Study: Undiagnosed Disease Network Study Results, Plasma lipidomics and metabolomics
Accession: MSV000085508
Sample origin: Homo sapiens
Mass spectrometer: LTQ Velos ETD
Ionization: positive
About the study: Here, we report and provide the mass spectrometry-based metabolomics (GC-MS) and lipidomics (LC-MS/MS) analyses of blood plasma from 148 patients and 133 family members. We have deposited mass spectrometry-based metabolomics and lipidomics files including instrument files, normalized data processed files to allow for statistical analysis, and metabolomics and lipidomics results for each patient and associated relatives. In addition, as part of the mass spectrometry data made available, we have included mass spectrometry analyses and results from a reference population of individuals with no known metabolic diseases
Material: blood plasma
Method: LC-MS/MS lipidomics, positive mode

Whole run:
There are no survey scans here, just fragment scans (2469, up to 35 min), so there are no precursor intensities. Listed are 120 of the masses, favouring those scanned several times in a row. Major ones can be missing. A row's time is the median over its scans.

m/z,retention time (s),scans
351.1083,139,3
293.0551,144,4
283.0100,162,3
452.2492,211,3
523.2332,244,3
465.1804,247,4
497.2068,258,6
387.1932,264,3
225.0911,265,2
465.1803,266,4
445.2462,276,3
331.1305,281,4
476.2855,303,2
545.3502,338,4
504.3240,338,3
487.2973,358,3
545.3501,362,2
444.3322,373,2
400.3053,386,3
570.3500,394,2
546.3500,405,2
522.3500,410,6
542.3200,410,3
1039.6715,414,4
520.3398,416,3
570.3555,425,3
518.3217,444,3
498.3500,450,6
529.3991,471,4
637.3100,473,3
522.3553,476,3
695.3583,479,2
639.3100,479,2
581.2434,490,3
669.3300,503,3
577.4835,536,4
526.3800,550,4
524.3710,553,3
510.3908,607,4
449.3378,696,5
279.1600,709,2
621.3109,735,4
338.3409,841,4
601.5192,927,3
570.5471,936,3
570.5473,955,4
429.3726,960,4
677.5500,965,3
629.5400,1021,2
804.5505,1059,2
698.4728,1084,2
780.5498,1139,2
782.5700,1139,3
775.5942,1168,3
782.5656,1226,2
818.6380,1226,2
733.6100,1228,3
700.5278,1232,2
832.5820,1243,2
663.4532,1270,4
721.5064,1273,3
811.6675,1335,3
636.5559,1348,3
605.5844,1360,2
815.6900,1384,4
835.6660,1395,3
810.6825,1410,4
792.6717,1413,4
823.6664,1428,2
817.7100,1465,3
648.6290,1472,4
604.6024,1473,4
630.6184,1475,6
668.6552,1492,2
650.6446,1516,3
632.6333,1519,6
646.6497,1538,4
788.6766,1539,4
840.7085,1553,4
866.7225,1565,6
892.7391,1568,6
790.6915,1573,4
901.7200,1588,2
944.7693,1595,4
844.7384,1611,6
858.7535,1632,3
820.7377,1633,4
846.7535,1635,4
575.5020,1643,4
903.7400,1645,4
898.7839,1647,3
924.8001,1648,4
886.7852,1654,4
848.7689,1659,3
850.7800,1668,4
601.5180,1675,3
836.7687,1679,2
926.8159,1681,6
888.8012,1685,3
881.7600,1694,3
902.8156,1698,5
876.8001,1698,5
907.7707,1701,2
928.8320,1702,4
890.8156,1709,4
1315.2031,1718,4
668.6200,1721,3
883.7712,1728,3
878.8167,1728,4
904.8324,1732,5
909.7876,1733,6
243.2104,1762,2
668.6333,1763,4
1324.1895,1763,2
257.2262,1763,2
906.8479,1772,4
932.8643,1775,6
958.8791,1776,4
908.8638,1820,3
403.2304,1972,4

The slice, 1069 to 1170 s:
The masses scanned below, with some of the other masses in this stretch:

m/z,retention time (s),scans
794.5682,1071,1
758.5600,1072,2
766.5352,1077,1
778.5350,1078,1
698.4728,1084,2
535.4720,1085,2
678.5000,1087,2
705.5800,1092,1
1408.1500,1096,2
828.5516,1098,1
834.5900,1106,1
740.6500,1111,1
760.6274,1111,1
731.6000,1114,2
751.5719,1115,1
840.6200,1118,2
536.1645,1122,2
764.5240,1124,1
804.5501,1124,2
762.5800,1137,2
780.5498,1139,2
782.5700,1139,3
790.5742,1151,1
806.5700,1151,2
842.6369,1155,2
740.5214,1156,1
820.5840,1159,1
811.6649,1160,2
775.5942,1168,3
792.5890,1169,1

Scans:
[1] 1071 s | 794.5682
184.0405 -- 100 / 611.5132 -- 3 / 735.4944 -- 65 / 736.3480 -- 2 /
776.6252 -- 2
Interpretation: Best ion formula, uncertain: C45H81NO8P+. A better scan would help confirm this.

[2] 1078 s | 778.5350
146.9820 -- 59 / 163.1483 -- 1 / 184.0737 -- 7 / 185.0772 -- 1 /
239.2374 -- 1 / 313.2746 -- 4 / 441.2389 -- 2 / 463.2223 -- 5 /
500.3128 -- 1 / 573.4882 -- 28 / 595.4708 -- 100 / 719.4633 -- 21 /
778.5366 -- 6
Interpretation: Best ion formula, uncertain: C42H78NNaO8P+. Likely class: Glycerophospholipids.
Annotated peaks: 778.5366: C42H78NNaO8P+ (precursor) | 719.4633: C39H69NaO8P+ | 463.2223: C23H37NaO6P+ | 146.9820: C2H5NaO4P+

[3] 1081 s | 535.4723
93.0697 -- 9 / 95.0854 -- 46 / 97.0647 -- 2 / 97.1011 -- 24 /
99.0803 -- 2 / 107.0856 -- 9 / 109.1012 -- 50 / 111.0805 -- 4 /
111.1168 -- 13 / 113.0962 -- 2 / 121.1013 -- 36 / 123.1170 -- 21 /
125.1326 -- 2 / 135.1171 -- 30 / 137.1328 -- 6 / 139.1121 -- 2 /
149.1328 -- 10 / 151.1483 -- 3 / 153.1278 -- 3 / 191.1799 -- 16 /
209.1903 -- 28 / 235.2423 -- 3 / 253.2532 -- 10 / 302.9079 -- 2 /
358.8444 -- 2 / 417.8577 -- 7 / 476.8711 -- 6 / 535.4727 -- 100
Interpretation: The ion is C34H63O4+. Likely class: Glycerolipids.
Annotated peaks: 535.4727: C34H63O4+ (precursor) | 253.2532: C17H33O+ | 235.2423: C17H31+ | 209.1903: C14H25O+ | 191.1799: C14H23+ | 153.1278: C10H17O+ | 151.1483: C11H19+ | 149.1328: C11H17+ | 139.1121: C9H15O+ | 137.1328: C10H17+ | 135.1171: C10H15+ | 123.1170: C9H15+ | 121.1013: C9H13+ | 111.1168: C8H15+ | 111.0805: C7H11O+ | 109.1012: C8H13+ | 107.0856: C8H11+ | 97.1011: C7H13+ | 97.0647: C6H9O+ | 95.0854: C7H11+ | 93.0697: C7H9+

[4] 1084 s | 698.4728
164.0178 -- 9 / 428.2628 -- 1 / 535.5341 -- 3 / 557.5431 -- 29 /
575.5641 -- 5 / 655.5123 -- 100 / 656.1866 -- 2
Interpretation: The ion is C36H70NNaO8P+. A better scan would help confirm this. Much of the strong signal is not assigned to this ion.

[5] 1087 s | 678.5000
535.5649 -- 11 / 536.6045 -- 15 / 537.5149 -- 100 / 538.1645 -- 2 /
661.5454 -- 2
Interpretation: Likely inorganic or metal-containing ion.

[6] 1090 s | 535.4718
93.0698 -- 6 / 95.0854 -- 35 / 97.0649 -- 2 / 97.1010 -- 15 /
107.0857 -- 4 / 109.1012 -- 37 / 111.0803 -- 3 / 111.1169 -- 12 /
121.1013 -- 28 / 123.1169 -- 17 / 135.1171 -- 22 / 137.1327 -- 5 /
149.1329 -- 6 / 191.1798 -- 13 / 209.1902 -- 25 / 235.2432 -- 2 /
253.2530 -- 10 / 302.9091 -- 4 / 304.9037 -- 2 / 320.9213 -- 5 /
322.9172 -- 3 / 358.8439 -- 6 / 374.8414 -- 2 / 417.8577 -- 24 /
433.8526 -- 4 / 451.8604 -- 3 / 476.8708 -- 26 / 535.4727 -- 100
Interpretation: Best ion formula, uncertain: C34H63O4+. A better scan would help confirm this.
Annotated peaks: 535.4727: C34H63O4+ (precursor) | 253.2530: C17H33O+ | 235.2432: C17H31+ | 209.1902: C14H25O+ | 191.1798: C14H23+ | 149.1329: C11H17+ | 137.1327: C10H17+ | 135.1171: C10H15+ | 123.1169: C9H15+ | 121.1013: C9H13+ | 111.1169: C8H15+ | 111.0803: C7H11O+ | 109.1012: C8H13+ | 107.0857: C8H11+ | 97.1010: C7H13+ | 97.0649: C6H9O+ | 95.0854: C7H11+ | 93.0698: C7H9+

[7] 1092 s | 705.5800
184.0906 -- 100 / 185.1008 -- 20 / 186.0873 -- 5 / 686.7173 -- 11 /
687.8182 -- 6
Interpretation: Best ion formula, uncertain: C40H82O7P+. A better scan would help confirm this. Much of the strong signal is not assigned to this ion.

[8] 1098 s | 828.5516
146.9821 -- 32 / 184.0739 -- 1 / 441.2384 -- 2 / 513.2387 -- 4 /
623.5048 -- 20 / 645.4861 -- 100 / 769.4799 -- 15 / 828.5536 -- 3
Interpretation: Likely formula C46H80NO8P ([M+Na]+, ion C46H80NNaO8P+). Likely class: Glycerophospholipids.
Annotated peaks: 828.5536: C46H80NNaO8P+ (precursor) | 769.4799: C43H71NaO8P+ | 623.5048: C41H67O4+ | 513.2387: C27H39NaO6P+ | 146.9821: C2H5NaO4P+

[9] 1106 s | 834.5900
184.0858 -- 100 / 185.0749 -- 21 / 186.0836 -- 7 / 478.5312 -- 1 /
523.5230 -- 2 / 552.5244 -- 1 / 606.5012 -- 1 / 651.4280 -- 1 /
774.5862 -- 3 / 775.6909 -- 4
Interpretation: Best ion formula, uncertain: C48H83NO8P+. The selected precursor is its M+2 isotope peak.

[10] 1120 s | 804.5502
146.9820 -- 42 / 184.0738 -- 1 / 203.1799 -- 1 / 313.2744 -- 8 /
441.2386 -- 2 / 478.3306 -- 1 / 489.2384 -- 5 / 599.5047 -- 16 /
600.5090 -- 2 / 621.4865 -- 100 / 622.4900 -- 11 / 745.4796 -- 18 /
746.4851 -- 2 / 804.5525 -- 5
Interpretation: Likely formula C44H80NO8P ([M+Na]+, ion C44H80NNaO8P+). Likely class: Glycerophospholipids.
Annotated peaks: 804.5525: C44H80NNaO8P+ (precursor) | 745.4796: C41H71NaO8P+ | 599.5047: C39H67O4+ | 489.2384: C25H39NaO6P+ | 313.2744: C19H37O3+ | 146.9820: C2H5NaO4P+

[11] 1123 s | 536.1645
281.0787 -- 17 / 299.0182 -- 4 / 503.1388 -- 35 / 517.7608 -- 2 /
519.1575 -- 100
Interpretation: Likely siloxane background ion. A better scan would help confirm this.

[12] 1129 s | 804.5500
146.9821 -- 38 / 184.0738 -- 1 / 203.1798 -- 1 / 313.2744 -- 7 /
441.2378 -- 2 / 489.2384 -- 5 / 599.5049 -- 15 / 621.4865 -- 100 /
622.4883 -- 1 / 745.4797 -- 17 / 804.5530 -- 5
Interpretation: Likely formula C44H80NO8P ([M+Na]+, ion C44H80NNaO8P+). Likely class: Glycerophospholipids.
Annotated peaks: 804.5530: C44H80NNaO8P+ (precursor) | 745.4797: C41H71NaO8P+ | 599.5049: C39H67O4+ | 489.2384: C25H39NaO6P+ | 313.2744: C19H37O3+ | 146.9821: C2H5NaO4P+

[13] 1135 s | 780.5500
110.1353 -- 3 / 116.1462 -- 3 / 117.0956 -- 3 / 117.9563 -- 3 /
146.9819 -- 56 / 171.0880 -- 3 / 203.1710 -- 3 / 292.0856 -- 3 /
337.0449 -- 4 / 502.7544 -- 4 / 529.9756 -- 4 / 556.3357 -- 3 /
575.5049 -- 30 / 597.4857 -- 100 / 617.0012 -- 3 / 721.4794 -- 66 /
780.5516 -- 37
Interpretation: Likely formula C42H80NO8P ([M+Na]+, ion C42H80NNaO8P+). Likely class: Glycerophospholipids.
Annotated peaks: 780.5516: C42H80NNaO8P+ (precursor) | 721.4794: C39H71NaO8P+ | 575.5049: C37H67O4+ | 146.9819: C2H5NaO4P+

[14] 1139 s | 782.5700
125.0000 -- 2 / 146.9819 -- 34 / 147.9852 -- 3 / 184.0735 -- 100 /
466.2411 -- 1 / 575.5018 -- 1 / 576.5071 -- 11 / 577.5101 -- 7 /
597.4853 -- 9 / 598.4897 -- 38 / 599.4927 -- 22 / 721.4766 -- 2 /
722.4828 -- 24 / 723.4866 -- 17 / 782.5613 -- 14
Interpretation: Best ion formula, uncertain: C42H82NNaO8P+. Likely class: Glycerophospholipids.
Annotated peaks: 782.5613: C42H82NNaO8P+ (precursor) | 146.9819: C2H5NaO4P+

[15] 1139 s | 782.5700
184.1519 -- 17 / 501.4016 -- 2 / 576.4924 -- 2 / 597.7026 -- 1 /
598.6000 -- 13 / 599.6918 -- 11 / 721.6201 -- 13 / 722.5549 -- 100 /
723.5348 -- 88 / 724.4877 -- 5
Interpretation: Best ion formula, uncertain: C44H81NO8P+.

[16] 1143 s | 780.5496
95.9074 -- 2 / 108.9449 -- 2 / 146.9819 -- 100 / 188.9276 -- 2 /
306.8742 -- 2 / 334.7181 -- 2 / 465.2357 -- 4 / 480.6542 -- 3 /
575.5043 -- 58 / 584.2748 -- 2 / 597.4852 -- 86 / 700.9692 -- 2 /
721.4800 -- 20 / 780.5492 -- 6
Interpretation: Likely formula C42H80NO8P ([M+Na]+, ion C42H80NNaO8P+). Likely class: Glycerophospholipids.
Annotated peaks: 780.5492: C42H80NNaO8P+ (precursor) | 721.4800: C39H71NaO8P+ | 575.5043: C37H67O4+ | 146.9819: C2H5NaO4P+

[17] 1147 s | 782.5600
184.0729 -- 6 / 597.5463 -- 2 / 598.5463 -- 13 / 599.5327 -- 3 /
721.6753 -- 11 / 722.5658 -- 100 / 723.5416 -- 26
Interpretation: Best ion formula, uncertain: C42H80NNaO8P+. The selected precursor is its M+2 isotope peak.

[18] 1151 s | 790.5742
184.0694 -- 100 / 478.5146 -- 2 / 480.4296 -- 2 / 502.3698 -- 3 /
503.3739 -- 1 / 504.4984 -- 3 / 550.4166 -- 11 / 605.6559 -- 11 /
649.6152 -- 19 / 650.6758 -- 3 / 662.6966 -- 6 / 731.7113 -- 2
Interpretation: Best ion formula, uncertain: C46H81NO7P+.

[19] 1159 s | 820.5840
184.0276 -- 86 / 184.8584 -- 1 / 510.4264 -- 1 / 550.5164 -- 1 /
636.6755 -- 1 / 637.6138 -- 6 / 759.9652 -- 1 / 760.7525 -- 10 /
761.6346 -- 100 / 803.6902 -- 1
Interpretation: Best ion formula, uncertain: C47H83NO8P+. A better scan would help confirm this. Much of the strong signal is not assigned to this ion.

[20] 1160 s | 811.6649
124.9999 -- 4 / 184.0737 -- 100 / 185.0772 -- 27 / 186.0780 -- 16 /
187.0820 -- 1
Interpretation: Lipid: SM 42:3;O2 (C47H91N2O6P, [M+H]+).
Annotated peaks: 184.0737: C5H15NO4P+ | 124.9999: C2H6O4P+

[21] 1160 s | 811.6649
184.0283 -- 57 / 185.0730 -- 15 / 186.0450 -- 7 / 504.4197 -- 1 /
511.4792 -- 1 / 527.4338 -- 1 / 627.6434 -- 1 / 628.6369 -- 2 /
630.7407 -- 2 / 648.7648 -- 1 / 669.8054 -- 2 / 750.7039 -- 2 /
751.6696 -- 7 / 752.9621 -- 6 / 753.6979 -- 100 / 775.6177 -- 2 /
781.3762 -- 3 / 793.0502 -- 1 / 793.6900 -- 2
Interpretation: Best ion formula, uncertain: C47H92N2O6P+. A better scan would help confirm this. Much of the strong signal is not assigned to this ion.

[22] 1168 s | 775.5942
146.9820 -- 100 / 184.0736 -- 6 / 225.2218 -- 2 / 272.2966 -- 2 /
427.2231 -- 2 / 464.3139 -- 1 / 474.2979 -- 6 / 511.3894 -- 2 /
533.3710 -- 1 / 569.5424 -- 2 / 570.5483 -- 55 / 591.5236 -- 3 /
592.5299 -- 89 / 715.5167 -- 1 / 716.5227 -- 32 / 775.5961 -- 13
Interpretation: Best ion formula, uncertain: C42H84N2O8P+. A better scan would help confirm this.
Annotated peaks: 775.5961: C42H84N2O8P+ (precursor) | 716.5227: C39H75NO8P+ | 592.5299: C37H70NO4+ | 474.2979: C24H45NO6P+ | 184.0736: C5H15NO4P+

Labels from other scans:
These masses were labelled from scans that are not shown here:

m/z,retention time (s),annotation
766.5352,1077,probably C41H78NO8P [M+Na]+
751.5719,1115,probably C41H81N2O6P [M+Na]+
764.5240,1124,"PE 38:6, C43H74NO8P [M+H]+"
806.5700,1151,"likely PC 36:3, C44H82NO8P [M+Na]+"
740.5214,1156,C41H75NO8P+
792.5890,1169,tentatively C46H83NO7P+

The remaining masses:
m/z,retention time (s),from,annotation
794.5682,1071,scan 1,tentatively C45H81NO8P+
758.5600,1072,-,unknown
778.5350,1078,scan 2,tentatively C42H78NNaO8P+
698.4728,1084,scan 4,probably C36H70NNaO8P+ (the spectrum may be mixed)
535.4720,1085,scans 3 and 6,C34H63O4+
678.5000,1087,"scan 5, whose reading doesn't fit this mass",unknown
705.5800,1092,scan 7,tentatively C40H82O7P+ (the spectrum may be mixed)
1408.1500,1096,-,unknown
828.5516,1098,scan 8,probably C46H80NO8P [M+Na]+
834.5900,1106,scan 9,perhaps an isotope peak of C48H83NO8P+
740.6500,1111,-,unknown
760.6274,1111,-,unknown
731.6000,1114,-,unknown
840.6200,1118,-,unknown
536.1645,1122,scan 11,probably a siloxane background ion
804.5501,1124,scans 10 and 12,probably C44H80NO8P [M+Na]+
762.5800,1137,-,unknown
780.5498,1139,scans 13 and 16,probably C42H80NO8P [M+Na]+
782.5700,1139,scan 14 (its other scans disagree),tentatively C42H82NNaO8P+
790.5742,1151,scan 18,tentatively C46H81NO7P+
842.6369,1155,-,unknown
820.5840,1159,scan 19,tentatively C47H83NO8P+ (the spectrum may be mixed)
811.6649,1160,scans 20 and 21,"SM 42:3;O2, C47H91N2O6P [M+H]+"
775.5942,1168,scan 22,tentatively C42H84N2O8P+